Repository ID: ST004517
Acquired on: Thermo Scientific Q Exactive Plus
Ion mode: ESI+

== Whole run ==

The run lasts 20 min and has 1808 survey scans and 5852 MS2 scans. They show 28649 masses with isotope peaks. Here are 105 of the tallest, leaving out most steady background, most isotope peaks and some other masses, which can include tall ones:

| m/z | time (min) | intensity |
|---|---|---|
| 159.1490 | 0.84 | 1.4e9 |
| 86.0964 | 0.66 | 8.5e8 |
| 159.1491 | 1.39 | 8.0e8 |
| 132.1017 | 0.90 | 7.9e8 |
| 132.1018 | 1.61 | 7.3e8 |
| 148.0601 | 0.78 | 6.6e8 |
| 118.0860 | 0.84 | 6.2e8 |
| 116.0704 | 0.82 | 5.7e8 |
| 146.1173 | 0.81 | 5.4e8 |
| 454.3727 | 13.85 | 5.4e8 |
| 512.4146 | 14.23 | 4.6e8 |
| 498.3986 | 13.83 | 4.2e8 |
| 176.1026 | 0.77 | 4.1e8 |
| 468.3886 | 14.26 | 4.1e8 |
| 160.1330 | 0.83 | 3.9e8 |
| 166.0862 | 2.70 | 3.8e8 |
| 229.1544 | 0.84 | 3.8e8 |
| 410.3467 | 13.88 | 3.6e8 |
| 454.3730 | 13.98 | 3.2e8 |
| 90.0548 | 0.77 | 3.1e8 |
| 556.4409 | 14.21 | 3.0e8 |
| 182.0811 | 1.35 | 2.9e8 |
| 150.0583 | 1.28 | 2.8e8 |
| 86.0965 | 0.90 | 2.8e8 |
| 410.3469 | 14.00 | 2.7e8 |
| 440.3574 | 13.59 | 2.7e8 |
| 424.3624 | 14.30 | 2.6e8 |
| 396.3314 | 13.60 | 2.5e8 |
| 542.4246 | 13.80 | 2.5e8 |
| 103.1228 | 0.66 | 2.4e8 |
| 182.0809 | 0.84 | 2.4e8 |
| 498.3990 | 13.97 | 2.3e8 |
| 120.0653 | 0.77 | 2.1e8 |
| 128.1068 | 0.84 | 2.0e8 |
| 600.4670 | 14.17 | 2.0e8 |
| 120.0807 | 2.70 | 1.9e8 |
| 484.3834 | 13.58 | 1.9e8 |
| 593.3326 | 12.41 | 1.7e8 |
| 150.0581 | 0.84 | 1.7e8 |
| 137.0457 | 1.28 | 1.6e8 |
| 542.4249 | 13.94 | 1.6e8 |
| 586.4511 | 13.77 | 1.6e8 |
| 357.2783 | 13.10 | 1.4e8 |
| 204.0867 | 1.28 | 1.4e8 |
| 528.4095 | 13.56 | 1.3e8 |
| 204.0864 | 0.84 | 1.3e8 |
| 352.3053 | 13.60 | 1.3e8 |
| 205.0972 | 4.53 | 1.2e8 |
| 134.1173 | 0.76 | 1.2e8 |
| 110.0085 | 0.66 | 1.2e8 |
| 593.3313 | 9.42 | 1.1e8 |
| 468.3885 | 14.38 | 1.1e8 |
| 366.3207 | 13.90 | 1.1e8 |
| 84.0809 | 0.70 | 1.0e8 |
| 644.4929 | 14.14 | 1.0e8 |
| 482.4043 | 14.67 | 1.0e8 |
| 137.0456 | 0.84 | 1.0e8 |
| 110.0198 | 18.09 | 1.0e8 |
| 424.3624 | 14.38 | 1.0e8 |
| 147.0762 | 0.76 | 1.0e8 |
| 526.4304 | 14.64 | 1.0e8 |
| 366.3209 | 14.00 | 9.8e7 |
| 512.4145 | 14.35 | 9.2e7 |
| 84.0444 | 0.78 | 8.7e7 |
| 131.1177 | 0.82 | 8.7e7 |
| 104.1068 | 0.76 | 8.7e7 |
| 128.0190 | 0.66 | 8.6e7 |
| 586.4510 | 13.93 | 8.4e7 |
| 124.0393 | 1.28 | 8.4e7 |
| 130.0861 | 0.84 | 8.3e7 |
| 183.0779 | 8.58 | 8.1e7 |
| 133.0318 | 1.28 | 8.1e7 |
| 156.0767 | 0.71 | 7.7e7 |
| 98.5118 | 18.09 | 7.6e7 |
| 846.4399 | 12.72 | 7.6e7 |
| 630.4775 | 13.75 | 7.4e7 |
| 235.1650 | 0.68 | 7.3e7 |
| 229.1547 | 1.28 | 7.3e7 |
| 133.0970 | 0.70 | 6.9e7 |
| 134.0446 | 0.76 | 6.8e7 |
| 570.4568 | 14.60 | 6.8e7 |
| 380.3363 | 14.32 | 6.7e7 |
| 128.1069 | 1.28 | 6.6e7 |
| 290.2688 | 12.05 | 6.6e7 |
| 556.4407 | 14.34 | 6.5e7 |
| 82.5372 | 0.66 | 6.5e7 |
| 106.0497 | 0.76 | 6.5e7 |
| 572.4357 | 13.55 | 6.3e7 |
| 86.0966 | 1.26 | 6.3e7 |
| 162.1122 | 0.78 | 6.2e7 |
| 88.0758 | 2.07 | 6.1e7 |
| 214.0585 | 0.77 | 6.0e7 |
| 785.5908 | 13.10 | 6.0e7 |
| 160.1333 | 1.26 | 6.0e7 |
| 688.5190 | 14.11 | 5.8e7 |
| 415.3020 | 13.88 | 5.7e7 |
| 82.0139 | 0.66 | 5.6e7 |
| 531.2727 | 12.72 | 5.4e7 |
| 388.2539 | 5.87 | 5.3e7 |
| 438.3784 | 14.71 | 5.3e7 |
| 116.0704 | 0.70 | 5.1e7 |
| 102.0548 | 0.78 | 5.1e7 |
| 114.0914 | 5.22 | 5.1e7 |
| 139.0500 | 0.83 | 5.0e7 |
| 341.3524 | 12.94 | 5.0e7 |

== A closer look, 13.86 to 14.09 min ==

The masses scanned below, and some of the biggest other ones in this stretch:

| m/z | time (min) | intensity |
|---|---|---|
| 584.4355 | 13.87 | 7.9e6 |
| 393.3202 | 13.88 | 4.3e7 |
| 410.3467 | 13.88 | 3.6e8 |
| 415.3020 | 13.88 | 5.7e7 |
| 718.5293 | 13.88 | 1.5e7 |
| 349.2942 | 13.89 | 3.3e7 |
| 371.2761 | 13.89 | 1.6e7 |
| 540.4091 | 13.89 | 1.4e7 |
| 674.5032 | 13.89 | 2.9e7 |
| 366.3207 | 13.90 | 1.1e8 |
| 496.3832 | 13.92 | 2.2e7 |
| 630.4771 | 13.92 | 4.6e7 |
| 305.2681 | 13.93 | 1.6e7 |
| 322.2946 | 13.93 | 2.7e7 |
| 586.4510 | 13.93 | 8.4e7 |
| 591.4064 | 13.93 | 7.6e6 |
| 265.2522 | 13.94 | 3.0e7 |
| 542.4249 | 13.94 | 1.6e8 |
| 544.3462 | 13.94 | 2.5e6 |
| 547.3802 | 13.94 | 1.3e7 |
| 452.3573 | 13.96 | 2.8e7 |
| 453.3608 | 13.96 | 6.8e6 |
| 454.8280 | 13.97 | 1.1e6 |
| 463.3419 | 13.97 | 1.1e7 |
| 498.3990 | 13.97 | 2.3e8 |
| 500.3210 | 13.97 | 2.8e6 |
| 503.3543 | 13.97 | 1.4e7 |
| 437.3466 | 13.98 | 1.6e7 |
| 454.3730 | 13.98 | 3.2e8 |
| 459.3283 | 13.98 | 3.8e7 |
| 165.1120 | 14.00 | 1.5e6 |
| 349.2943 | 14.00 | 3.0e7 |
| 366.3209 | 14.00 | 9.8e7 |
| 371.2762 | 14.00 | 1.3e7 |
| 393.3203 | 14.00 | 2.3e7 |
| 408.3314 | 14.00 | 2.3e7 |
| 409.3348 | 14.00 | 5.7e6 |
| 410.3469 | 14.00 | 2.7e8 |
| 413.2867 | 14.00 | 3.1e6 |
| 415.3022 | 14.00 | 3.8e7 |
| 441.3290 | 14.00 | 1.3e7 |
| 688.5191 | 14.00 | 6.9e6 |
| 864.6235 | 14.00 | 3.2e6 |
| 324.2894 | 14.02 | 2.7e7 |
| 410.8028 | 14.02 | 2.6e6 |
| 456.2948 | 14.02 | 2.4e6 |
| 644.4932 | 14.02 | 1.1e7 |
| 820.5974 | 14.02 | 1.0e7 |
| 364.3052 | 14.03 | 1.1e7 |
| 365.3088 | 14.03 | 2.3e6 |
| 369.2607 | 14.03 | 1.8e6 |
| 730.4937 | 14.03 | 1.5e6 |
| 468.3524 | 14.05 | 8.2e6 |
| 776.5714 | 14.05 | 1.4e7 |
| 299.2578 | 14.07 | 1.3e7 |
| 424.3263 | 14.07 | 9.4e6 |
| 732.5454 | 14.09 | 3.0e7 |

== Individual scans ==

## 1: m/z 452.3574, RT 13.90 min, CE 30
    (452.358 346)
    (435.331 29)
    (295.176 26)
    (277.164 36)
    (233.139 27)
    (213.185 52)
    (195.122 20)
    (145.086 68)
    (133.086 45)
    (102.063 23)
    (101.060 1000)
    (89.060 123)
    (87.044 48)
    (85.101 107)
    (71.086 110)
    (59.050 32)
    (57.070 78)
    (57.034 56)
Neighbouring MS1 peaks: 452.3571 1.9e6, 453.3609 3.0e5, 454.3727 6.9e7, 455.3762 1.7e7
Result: Ion formula probably C23H50NO7+. This spectrum alone may not be enough to confirm it.
Assigned peaks: m/z 57.034 C3H5O+; m/z 57.070 C4H9+; m/z 71.086 C5H11+; m/z 85.101 C6H13+; m/z 87.044 C4H7O2+; m/z 89.060 C4H9O2+; m/z 101.060 C5H9O2+; m/z 133.086 C6H13O3+; m/z 145.086 C7H13O3+; m/z 213.185 C13H25O2+; m/z 452.358 C23H50NO7+ precursor

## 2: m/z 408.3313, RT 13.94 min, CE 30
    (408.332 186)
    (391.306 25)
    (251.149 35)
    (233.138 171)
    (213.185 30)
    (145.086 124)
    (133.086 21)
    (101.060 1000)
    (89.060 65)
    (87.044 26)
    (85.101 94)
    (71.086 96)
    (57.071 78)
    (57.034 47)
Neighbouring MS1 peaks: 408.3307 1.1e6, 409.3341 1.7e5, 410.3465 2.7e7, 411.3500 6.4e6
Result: Likely formula C21H42O6 ([M+NH4]+, ion C21H46NO6+).
Assigned peaks: m/z 57.034 C3H5O+; m/z 57.071 C4H9+; m/z 71.086 C5H11+; m/z 85.101 C6H13+; m/z 101.060 C5H9O2+; m/z 145.086 C7H13O3+; m/z 408.332 C21H46NO6+ precursor

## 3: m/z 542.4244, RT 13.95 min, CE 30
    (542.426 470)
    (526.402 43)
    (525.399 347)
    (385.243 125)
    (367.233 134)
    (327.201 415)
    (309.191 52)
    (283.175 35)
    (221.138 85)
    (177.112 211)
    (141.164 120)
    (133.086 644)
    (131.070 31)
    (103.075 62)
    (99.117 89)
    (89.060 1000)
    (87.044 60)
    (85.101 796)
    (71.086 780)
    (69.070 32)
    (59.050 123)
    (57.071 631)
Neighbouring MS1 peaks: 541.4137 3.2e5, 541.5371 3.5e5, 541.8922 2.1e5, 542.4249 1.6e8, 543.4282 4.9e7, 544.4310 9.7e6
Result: [M+NH4]+ of C27H56O9; a weak lead is CCCCCCCCCCOCC(C)OCCOCCOCCOCCOCCOCCOCCO or something close to it. Likely class: Organooxygen compounds.
Assigned peaks: m/z 57.071 C4H9+; m/z 59.050 C3H7O+; m/z 71.086 C5H11+; m/z 85.101 C6H13+; m/z 87.044 C4H7O2+; m/z 89.060 C4H9O2+; m/z 99.117 C7H15+; m/z 103.075 C5H11O2+; m/z 133.086 C6H13O3+; m/z 141.164 C10H21+; m/z 177.112 C8H17O4+; m/z 221.138 C10H21O5+; m/z 327.201 C14H31O8+; m/z 385.243 C17H37O9+; m/z 525.399 C27H57O9+ (NH3 lost); m/z 542.426 C27H60NO9+ precursor
Candidates for C27H56O9 [M+NH4]+, with the chance of each: CCCCCCCCCCOCC(C)OCCOCCOCCOCCOCCOCCOCCO (0.39); CCCCCCCCCCOCCCOCCOCCOCCOCCOCCOCCOCCO (in silico) (0.04); CCCCCCCCCCCOCCOCCOCCOCCOCCOCCOCCOCCO (0.03); something else (0.54)

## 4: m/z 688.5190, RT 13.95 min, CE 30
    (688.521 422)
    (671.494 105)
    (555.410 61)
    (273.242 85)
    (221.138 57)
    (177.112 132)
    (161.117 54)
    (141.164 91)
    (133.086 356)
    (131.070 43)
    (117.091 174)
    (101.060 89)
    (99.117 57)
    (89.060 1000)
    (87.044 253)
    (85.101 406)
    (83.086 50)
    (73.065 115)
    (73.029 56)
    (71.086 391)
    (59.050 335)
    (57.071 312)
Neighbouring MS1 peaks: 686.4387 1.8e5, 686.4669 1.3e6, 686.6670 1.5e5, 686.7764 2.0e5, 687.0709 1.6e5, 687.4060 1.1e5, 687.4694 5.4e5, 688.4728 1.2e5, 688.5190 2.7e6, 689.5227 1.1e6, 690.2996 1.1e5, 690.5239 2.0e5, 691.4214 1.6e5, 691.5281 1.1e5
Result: [M+NH4]+ of C34H70O12; a weak lead is CCCCCCCCCCCCOCCOCCOCCOCCOCCOCCOCCOCCOCCOCCOCCO or something close to it. Likely class: Organooxygen compounds.
Assigned peaks: m/z 57.071 C4H9+; m/z 59.050 C3H7O+; m/z 71.086 C5H11+; m/z 73.029 C3H5O2+; m/z 73.065 C4H9O+; m/z 83.086 C6H11+; m/z 85.101 C6H13+; m/z 87.044 C4H7O2+; m/z 89.060 C4H9O2+; m/z 99.117 C7H15+; m/z 101.060 C5H9O2+; m/z 117.091 C6H13O2+; m/z 131.070 C6H11O3+; m/z 133.086 C6H13O3+; m/z 141.164 C10H21+; m/z 161.117 C8H17O3+; m/z 177.112 C8H17O4+; m/z 221.138 C10H21O5+; m/z 273.242 C16H33O3+; m/z 555.410 C28H59O10+; m/z 671.494 C34H71O12+ (NH3 lost); m/z 688.521 C34H74NO12+ precursor

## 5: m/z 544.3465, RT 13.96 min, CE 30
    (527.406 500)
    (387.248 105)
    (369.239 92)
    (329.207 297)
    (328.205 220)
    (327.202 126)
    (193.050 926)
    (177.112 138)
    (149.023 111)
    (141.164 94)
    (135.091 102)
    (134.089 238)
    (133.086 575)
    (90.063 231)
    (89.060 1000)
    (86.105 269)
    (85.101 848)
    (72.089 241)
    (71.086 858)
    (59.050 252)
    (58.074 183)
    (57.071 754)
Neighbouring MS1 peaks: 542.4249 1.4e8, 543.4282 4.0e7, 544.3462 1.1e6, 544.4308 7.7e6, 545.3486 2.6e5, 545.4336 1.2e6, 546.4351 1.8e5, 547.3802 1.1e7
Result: Small ions: 141.164 C10H21+, 133.086 C6H13O3+, 89.060 C4H9O2+, 85.101 C6H13+, 71.086 C5H11+, 59.050 C3H7O+, 57.071 C4H9+. Often a marker: 133.086 (polyethylene glycol unit), 89.060 (polyethylene glycol unit); isomers are possible. Formula: undetermined. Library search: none. The spectrum may be mixed.

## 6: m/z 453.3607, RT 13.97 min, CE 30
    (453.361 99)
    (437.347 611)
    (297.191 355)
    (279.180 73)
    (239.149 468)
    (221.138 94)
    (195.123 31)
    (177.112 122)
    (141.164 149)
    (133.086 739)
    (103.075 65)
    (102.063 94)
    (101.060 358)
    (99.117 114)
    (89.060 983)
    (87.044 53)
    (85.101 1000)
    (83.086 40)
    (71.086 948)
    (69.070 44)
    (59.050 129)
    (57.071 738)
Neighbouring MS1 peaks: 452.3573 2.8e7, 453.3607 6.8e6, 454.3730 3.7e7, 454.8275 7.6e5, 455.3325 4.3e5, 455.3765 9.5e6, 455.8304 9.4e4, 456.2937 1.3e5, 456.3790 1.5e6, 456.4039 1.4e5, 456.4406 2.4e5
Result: Small ions: 141.164 C10H21+, 133.086 C6H13O3+, 103.075 C5H11O2+, 101.060 C5H9O2+, 99.117 C7H15+, 89.060 C4H9O2+, 87.044 C4H7O2+, 85.101 C6H13+, 71.086 C5H11+, 59.050 C3H7O+, 57.071 C4H9+. Often a marker: 133.086 (polyethylene glycol unit), 89.060 (polyethylene glycol unit); isomers are possible. Formula: undetermined. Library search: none.

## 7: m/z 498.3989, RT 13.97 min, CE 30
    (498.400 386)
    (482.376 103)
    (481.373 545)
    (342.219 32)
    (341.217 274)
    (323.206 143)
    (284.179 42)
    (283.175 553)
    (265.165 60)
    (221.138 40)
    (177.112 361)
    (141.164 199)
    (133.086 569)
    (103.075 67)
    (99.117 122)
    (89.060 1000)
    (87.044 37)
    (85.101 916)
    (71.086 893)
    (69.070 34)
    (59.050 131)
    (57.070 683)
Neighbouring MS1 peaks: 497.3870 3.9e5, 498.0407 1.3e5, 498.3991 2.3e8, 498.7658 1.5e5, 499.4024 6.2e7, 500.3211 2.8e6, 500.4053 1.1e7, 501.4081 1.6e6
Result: [M+NH4]+ of C25H52O8; a weak lead is CCCCCCCCCCCOCCOCCOCCOCCOCCOCCOCCO or something close to it. Likely class: Organooxygen compounds.
Assigned peaks: m/z 57.070 C4H9+; m/z 59.050 C3H7O+; m/z 71.086 C5H11+; m/z 85.101 C6H13+; m/z 89.060 C4H9O2+; m/z 99.117 C7H15+; m/z 103.075 C5H11O2+; m/z 133.086 C6H13O3+; m/z 141.164 C10H21+; m/z 177.112 C8H17O4+; m/z 221.138 C10H21O5+; m/z 265.165 C12H25O6+; m/z 283.175 C12H27O7+; m/z 341.217 C15H33O8+; m/z 481.373 C25H53O8+ (NH3 lost); m/z 498.400 C25H56NO8+ precursor

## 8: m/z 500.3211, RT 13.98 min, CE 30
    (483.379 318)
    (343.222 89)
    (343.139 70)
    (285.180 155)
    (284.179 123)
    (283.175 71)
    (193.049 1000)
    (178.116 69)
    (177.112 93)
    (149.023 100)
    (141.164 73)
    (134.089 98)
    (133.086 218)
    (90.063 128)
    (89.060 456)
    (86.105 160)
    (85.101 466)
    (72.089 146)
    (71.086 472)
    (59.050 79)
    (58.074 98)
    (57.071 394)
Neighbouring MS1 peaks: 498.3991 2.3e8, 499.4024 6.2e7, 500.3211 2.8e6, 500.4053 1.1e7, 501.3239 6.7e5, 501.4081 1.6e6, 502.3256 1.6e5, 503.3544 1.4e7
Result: Small ions: 141.164 C10H21+, 133.086 C6H13O3+, 89.060 C4H9O2+, 85.101 C6H13+, 71.086 C5H11+, 59.050 C3H7O+, 57.071 C4H9+. Often a marker: 133.086 (polyethylene glycol unit), 89.060 (polyethylene glycol unit); isomers are possible. Formula: undetermined. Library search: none. The spectrum may be mixed.

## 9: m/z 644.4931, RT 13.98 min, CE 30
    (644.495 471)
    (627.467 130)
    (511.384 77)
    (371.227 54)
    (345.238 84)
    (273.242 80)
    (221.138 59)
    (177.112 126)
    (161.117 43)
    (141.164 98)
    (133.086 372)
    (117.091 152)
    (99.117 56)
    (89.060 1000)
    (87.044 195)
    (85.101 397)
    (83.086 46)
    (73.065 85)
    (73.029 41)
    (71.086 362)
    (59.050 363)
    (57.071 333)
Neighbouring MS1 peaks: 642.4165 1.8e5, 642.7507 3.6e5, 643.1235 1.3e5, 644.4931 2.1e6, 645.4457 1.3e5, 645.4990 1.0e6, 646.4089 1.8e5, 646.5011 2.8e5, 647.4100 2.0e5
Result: [M+NH4]+ of C32H66O11; a weak lead is CCCCCCCCCCCCOCCOCCOCCOCCOCCOCCOCCOCCOCCOCCO or something close to it. Likely class: Organooxygen compounds.
Assigned peaks: m/z 57.071 C4H9+; m/z 59.050 C3H7O+; m/z 71.086 C5H11+; m/z 73.029 C3H5O2+; m/z 73.065 C4H9O+; m/z 83.086 C6H11+; m/z 85.101 C6H13+; m/z 87.044 C4H7O2+; m/z 89.060 C4H9O2+; m/z 99.117 C7H15+; m/z 117.091 C6H13O2+; m/z 133.086 C6H13O3+; m/z 141.164 C10H21+; m/z 161.117 C8H17O3+; m/z 177.112 C8H17O4+; m/z 221.138 C10H21O5+; m/z 273.242 C16H33O3+; m/z 371.227 C16H35O9+; m/z 511.384 C26H55O9+; m/z 627.467 C32H67O11+ (NH3 lost); m/z 644.495 C32H70NO11+ precursor

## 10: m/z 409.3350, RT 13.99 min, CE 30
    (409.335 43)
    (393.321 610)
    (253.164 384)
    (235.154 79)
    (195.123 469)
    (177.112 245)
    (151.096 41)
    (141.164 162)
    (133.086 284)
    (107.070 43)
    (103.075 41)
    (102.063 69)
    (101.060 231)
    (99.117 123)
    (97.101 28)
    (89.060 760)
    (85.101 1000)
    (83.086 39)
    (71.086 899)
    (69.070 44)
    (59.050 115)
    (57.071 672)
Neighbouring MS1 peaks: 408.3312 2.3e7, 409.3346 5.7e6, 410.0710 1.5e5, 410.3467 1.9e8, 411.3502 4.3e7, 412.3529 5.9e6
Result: Likely formula C21H42O6 ([M+NH4]+, ion C21H46NO6+). What was isolated is the M+1 isotope of that ion.

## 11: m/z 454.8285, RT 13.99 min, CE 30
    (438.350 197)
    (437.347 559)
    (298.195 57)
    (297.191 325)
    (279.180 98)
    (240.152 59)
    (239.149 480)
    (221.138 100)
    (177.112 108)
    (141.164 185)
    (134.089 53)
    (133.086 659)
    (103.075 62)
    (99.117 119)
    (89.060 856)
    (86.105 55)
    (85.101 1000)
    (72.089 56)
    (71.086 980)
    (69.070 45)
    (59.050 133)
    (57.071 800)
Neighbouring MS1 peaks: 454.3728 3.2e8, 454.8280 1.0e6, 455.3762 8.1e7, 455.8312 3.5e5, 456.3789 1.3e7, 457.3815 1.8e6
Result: Small ions: 141.164 C10H21+, 133.086 C6H13O3+, 103.075 C5H11O2+, 99.117 C7H15+, 89.060 C4H9O2+, 85.101 C6H13+, 71.086 C5H11+, 59.050 C3H7O+, 57.071 C4H9+. Often a marker: 133.086 (polyethylene glycol unit), 89.060 (polyethylene glycol unit); isomers are possible. Formula: undetermined. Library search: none. The spectrum may be mixed.

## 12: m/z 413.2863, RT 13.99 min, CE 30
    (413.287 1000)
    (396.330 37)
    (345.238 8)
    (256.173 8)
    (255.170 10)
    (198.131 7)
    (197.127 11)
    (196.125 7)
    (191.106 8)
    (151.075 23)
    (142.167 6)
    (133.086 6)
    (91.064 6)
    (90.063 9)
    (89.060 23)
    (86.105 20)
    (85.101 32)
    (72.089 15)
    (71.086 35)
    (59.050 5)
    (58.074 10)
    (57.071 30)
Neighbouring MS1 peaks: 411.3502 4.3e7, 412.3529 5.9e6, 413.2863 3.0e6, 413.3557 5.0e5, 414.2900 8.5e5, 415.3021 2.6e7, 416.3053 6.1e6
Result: Comes out with scan 2, and together they fit one molecule, C21H42O6, as [M+NH4]+ there and [M+Na]+ here. That would make the ion C21H42NaO6+.
Assigned peaks: m/z 57.071 C4H9+; m/z 59.050 C3H7O+; m/z 71.086 C5H11+; m/z 85.101 C6H13+; m/z 151.075 C9H11O2+; m/z 191.106 C12H15O2+; m/z 413.287 C21H42NaO6+ precursor

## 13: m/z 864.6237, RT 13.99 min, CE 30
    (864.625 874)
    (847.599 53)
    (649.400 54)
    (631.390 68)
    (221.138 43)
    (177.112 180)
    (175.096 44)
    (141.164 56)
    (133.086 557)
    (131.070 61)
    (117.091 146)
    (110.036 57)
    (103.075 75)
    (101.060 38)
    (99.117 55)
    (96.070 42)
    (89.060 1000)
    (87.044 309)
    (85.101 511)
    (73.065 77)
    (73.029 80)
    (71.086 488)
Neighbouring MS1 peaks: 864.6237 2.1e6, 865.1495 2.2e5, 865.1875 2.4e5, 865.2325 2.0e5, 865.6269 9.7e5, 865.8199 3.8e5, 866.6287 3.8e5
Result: Likely formula C42H86O16 ([M+NH4]+, ion C42H90NO16+).
Assigned peaks: m/z 71.086 C5H11+; m/z 73.029 C3H5O2+; m/z 73.065 C4H9O+; m/z 85.101 C6H13+; m/z 87.044 C4H7O2+; m/z 89.060 C4H9O2+; m/z 99.117 C7H15+; m/z 103.075 C5H11O2+; m/z 117.091 C6H13O2+; m/z 131.070 C6H11O3+; m/z 133.086 C6H13O3+; m/z 141.164 C10H21+; m/z 175.096 C8H15O4+; m/z 177.112 C8H17O4+; m/z 221.138 C10H21O5+; m/z 649.400 C29H61O15+; m/z 847.599 C42H87O16+ (NH3 lost); m/z 864.625 C42H90NO16+ precursor

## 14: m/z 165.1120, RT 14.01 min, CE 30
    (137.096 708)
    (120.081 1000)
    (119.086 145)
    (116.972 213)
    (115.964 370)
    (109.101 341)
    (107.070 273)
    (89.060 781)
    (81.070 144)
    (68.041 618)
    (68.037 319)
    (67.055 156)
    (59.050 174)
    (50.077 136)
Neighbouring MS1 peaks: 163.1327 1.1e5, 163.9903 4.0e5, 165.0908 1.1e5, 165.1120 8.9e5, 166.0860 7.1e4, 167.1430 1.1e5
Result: Small ions: 120.081 C8H10N+, 107.070 C4H11O3+, 89.060 C4H9O2+, 59.050 C3H7O+. Often a marker: 120.081 (phenylalanine immonium), 89.060 (polyethylene glycol unit); isomers are possible. Formula: undetermined. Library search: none.

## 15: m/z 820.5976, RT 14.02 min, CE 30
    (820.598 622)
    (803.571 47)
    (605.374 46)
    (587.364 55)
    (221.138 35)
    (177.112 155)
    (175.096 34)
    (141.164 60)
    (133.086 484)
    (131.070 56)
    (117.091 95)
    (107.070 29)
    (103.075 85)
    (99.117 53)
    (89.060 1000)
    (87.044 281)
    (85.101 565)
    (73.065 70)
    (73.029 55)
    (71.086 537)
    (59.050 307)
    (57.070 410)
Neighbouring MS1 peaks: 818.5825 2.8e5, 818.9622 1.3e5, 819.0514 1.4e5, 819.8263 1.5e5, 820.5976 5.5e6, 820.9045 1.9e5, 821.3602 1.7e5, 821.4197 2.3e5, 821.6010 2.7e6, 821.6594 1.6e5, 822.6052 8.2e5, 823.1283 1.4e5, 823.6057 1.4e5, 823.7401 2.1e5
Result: Likely formula C40H82O15 ([M+NH4]+, ion C40H86NO15+).
Assigned peaks: m/z 57.070 C4H9+; m/z 59.050 C3H7O+; m/z 71.086 C5H11+; m/z 73.029 C3H5O2+; m/z 73.065 C4H9O+; m/z 85.101 C6H13+; m/z 87.044 C4H7O2+; m/z 89.060 C4H9O2+; m/z 99.117 C7H15+; m/z 103.075 C5H11O2+; m/z 117.091 C6H13O2+; m/z 131.070 C6H11O3+; m/z 133.086 C6H13O3+; m/z 141.164 C10H21+; m/z 177.112 C8H17O4+; m/z 605.374 C27H57O14+; m/z 803.571 C40H83O15+ (NH3 lost); m/z 820.598 C40H86NO15+ precursor

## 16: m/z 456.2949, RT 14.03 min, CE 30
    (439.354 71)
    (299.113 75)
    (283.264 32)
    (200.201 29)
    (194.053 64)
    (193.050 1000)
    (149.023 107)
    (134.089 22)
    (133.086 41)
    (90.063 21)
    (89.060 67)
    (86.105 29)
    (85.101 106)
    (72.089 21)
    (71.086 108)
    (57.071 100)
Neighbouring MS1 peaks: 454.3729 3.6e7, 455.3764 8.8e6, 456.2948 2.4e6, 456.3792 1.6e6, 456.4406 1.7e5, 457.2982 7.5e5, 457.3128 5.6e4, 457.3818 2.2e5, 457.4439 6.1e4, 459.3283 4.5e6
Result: Small ions: 89.060 C4H9O2+, 85.101 C6H13+, 71.086 C5H11+, 57.071 C4H9+. Formula: undetermined. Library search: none.

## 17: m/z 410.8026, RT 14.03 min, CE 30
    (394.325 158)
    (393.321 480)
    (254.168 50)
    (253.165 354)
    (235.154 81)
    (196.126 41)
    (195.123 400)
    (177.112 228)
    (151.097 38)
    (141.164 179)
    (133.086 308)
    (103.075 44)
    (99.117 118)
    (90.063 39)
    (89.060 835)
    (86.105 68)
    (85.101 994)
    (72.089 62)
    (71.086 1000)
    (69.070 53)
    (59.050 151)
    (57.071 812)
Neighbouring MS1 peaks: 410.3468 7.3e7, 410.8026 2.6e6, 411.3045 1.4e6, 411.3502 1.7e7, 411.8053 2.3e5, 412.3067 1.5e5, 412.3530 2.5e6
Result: Small ions: 141.164 C10H21+, 133.086 C6H13O3+, 99.117 C7H15+, 89.060 C4H9O2+, 85.101 C6H13+, 71.086 C5H11+, 69.070 C5H9+, 59.050 C3H7O+, 57.071 C4H9+. Often a marker: 133.086 (polyethylene glycol unit), 89.060 (polyethylene glycol unit); isomers are possible. Formula: undetermined. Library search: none. The spectrum may be mixed.

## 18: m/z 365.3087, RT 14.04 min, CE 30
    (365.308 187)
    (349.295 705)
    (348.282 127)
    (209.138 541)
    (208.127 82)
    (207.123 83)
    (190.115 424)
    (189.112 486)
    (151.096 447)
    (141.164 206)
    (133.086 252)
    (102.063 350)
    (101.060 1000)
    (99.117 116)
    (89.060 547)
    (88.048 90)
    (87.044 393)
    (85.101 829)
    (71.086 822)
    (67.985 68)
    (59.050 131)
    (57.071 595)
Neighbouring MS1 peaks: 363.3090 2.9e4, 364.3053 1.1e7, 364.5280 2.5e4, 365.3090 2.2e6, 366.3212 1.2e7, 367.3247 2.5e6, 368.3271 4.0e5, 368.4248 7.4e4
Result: Likely formula C19H38O5 ([M+NH4]+, ion C19H42NO5+). What was isolated is the M+1 isotope of that ion.

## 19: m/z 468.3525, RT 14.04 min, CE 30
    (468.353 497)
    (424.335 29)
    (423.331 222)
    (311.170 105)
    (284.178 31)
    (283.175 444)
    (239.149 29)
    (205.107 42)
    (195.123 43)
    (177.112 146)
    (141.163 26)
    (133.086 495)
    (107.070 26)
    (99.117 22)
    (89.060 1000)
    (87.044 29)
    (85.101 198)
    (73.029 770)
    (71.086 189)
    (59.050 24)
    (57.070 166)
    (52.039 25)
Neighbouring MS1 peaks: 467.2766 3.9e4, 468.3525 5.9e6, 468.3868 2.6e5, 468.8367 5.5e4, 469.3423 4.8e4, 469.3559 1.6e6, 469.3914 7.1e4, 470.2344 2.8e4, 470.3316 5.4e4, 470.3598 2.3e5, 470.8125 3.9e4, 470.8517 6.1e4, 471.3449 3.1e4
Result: Likely formula C23H46O8 ([M+NH4]+, ion C23H50NO8+).
Assigned peaks: m/z 57.070 C4H9+; m/z 71.086 C5H11+; m/z 73.029 C3H5O2+; m/z 85.101 C6H13+; m/z 89.060 C4H9O2+; m/z 133.086 C6H13O3+; m/z 177.112 C8H17O4+; m/z 195.123 C8H19O5+; m/z 205.107 C9H17O5+; m/z 283.175 C12H27O7+; m/z 311.170 C13H27O8+; m/z 423.331 C22H47O7+ (CH3NO lost); m/z 468.353 C23H50NO8+ precursor
Candidates for C23H46O8 [M+NH4]+, with the chance of each: CCCCCCCCCCOCCOCCOCCOCCOCCOCCOC=O (in silico) (0.19); something else (0.81)

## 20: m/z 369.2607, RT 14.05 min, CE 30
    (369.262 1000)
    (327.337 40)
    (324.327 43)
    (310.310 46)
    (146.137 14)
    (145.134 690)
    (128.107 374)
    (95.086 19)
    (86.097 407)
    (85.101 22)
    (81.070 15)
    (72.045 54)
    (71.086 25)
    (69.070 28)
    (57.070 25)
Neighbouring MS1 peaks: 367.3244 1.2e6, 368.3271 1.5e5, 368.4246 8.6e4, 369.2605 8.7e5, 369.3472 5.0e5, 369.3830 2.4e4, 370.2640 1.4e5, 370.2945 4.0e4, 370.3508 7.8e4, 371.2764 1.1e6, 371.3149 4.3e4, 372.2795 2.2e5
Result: Small ions: 145.134 C7H17N2O+, 128.107 C7H14NO+, 86.097 C5H12N+, 72.045 C3H6NO+. Often a marker: 86.097 (leucine or isoleucine immonium); isomers are possible. Tentative formulas, best first: C17H33N6O3+ 0.31. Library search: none.

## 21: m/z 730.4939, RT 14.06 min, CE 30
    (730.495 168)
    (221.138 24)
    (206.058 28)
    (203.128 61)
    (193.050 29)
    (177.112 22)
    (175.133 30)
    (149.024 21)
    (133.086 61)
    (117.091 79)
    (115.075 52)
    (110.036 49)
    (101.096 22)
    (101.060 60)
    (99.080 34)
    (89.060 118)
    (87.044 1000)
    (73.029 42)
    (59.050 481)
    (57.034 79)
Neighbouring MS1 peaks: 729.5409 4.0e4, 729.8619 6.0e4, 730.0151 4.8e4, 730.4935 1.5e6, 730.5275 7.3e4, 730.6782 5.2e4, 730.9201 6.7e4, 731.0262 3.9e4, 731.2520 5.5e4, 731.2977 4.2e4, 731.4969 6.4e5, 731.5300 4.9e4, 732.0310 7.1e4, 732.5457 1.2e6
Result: Ion formula probably C35H72NO14+.
Assigned peaks: m/z 57.034 C3H5O+; m/z 59.050 C3H7O+; m/z 73.029 C3H5O2+; m/z 87.044 C4H7O2+; m/z 89.060 C4H9O2+; m/z 101.060 C5H9O2+; m/z 115.075 C6H11O2+; m/z 117.091 C6H13O2+; m/z 133.086 C6H13O3+; m/z 203.128 C10H19O4+; m/z 730.495 C35H72NO14+ precursor

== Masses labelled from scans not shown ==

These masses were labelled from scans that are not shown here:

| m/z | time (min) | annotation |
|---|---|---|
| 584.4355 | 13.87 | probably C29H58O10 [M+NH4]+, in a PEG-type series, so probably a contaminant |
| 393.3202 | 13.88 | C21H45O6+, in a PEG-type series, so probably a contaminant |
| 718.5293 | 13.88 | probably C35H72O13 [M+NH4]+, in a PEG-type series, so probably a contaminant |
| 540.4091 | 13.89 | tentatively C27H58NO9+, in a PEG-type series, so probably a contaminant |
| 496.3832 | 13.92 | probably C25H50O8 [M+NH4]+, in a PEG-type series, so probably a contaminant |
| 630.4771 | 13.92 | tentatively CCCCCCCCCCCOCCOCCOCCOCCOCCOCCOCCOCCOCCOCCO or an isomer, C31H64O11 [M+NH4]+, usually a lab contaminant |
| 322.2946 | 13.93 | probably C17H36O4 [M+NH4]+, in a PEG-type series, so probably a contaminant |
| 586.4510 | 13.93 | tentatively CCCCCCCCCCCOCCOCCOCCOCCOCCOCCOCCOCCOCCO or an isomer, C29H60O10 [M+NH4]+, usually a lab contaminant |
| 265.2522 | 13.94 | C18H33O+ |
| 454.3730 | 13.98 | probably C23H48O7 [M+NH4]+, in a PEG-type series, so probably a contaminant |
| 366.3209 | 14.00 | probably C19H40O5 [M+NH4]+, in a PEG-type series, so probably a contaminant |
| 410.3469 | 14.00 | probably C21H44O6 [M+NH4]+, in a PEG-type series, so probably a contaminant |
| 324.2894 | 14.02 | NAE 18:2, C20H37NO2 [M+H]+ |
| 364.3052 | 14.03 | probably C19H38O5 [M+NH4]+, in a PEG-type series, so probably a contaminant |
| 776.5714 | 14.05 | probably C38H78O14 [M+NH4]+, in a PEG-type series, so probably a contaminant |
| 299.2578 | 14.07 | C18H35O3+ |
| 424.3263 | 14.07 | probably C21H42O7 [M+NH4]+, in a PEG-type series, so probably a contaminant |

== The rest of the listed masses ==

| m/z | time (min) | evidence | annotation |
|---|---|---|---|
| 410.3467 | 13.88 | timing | probably [M+NH4]+ of the molecule that gives 393.3202 (C21H44O6), in a PEG-type series, so probably a contaminant |
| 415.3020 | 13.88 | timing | probably [M+Na]+ of the molecule that gives 393.3202 (C21H44O6), in a PEG-type series, so probably a contaminant |
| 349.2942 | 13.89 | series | likely an ethoxylated polymer, one of a series with steps of C2H4O |
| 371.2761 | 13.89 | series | likely an ethoxylated polymer, one of a series with steps of C2H4O |
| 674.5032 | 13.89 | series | likely an ethoxylated polymer, one of a series with steps of C2H4O |
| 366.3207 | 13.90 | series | likely an ethoxylated polymer, one of a series with steps of C2H4O |
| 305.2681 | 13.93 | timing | probably [M+H]+ of the molecule that gives 322.2946 (C17H36O4), in a PEG-type series, so probably a contaminant |
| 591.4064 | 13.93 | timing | probably [M+Na]+ of the molecule that gives 586.4510 (tentatively CCCCCCCCCCCOCCOCCOCCOCCOCCOCCOCCOCCOCCO or an isomer), usually a lab contaminant |
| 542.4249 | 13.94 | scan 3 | tentatively CCCCCCCCCCOCC(C)OCCOCCOCCOCCOCCOCCOCCO or an isomer, C27H56O9 [M+NH4]+, usually a lab contaminant |
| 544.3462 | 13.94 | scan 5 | unknown |
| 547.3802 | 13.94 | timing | probably [M+Na]+ of the molecule that gives 542.4249 (tentatively CCCCCCCCCCOCC(C)OCCOCCOCCOCCOCCOCCOCCO or an isomer), usually a lab contaminant |
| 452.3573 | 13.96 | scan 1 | tentatively C23H50NO7+, in a PEG-type series, so probably a contaminant |
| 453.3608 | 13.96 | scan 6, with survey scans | probably an isotope peak of 452.3573 |
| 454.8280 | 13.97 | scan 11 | unknown |
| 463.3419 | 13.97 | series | likely an ethoxylated polymer, one of a series with steps of C2H4O |
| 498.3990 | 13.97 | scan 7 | tentatively CCCCCCCCCCCOCCOCCOCCOCCOCCOCCOCCO or an isomer, C25H52O8 [M+NH4]+, usually a lab contaminant |
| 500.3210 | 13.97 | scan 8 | unknown |
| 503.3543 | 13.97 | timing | probably [M+Na]+ of the molecule that gives 498.3990 (tentatively CCCCCCCCCCCOCCOCCOCCOCCOCCOCCOCCO or an isomer), usually a lab contaminant |
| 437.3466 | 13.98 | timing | probably [M+H]+ of the molecule that gives 454.3730 (C23H48O7), in a PEG-type series, so probably a contaminant |
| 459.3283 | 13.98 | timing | probably [M+Na]+ of the molecule that gives 454.3730 (C23H48O7), in a PEG-type series, so probably a contaminant |
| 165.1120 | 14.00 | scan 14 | unknown |
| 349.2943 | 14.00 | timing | probably [M+H]+ of the molecule that gives 366.3209 (C19H40O5), in a PEG-type series, so probably a contaminant |
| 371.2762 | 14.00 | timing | probably [M+Na]+ of the molecule that gives 366.3209 (C19H40O5), in a PEG-type series, so probably a contaminant |
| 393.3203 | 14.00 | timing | probably [M+H]+ of the molecule that gives 410.3469 (C21H44O6), in a PEG-type series, so probably a contaminant |
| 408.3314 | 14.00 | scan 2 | probably C21H42O6 [M+NH4]+, in a PEG-type series, so probably a contaminant |
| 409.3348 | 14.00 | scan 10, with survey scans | probably an isotope peak of 408.3314 |
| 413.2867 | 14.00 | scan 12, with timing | probably [M+Na]+ of the molecule that gives 408.3314 (C21H42O6), in a PEG-type series, so probably a contaminant |
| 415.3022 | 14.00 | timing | probably [M+Na]+ of the molecule that gives 410.3469 (C21H44O6), in a PEG-type series, so probably a contaminant |
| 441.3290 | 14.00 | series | likely an ethoxylated polymer, one of a series with steps of C2H4O |
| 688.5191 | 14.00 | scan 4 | tentatively CCCCCCCCCCCCOCCOCCOCCOCCOCCOCCOCCOCCOCCOCCOCCO or an isomer, C34H70O12 [M+NH4]+, usually a lab contaminant |
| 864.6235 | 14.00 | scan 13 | probably C42H86O16 [M+NH4]+, in a PEG-type series, so probably a contaminant |
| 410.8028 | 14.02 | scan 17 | unknown |
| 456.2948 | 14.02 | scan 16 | unknown |
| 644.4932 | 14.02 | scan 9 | tentatively CCCCCCCCCCCCOCCOCCOCCOCCOCCOCCOCCOCCOCCOCCO or an isomer, C32H66O11 [M+NH4]+, usually a lab contaminant |
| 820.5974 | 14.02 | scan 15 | probably C40H82O15 [M+NH4]+, in a PEG-type series, so probably a contaminant |
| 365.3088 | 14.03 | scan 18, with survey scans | probably an isotope peak of 364.3052 |
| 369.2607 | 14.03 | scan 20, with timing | probably [M+Na]+ of the molecule that gives 364.3052 (C19H38O5), in a PEG-type series, so probably a contaminant |
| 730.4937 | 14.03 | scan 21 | tentatively C35H72NO14+ |
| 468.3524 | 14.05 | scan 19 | probably C23H46O8 [M+NH4]+ |
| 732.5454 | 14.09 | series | likely an ethoxylated polymer, one of a series with steps of C2H4O |

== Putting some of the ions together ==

- At 13.88 min, 3 masses probably come from one molecule, C21H44O6, in a PEG-type series, so probably a contaminant: 393.3202 [M+H]+, 415.3020 [M+Na]+ and 410.3467 [M+NH4]+.
- At 13.93 min, 2 masses probably come from one molecule, tentatively CCCCCCCCCCCOCCOCCOCCOCCOCCOCCOCCOCCOCCO or an isomer (C29H60O10), usually a lab contaminant: 586.4510 [M+NH4]+ and 591.4064 [M+Na]+.
- At 13.93 min, 2 masses probably come from one molecule, C17H36O4, in a PEG-type series, so probably a contaminant: 322.2946 [M+NH4]+ and 305.2681 [M+H]+.
- At 13.94 min, 2 masses probably come from one molecule, tentatively CCCCCCCCCCOCC(C)OCCOCCOCCOCCOCCOCCOCCO or an isomer (C27H56O9), usually a lab contaminant: 542.4249 [M+NH4]+ and 547.3802 [M+Na]+.
- At 13.97 min, 2 masses probably come from one molecule, tentatively CCCCCCCCCCCOCCOCCOCCOCCOCCOCCOCCO or an isomer (C25H52O8), usually a lab contaminant: 498.3990 [M+NH4]+ and 503.3543 [M+Na]+.
- At 13.98 min, 3 masses probably come from one molecule, C23H48O7, in a PEG-type series, so probably a contaminant: 454.3730 [M+NH4]+, 437.3466 [M+H]+ and 459.3283 [M+Na]+.
- At 14.00 min, 2 masses probably come from one molecule, C21H42O6, in a PEG-type series, so probably a contaminant: 408.3314 [M+NH4]+ and 413.2867 [M+Na]+.
- At 14.00 min, 3 masses probably come from one molecule, C21H44O6, in a PEG-type series, so probably a contaminant: 410.3469 [M+NH4]+, 393.3203 [M+H]+ and 415.3022 [M+Na]+.
- At 14.00 min, 3 masses probably come from one molecule, C19H40O5, in a PEG-type series, so probably a contaminant: 366.3209 [M+NH4]+, 349.2943 [M+H]+ and 371.2762 [M+Na]+.
- At 14.03 min, 2 masses probably come from one molecule, C19H38O5, in a PEG-type series, so probably a contaminant: 364.3052 [M+NH4]+ and 369.2607 [M+Na]+.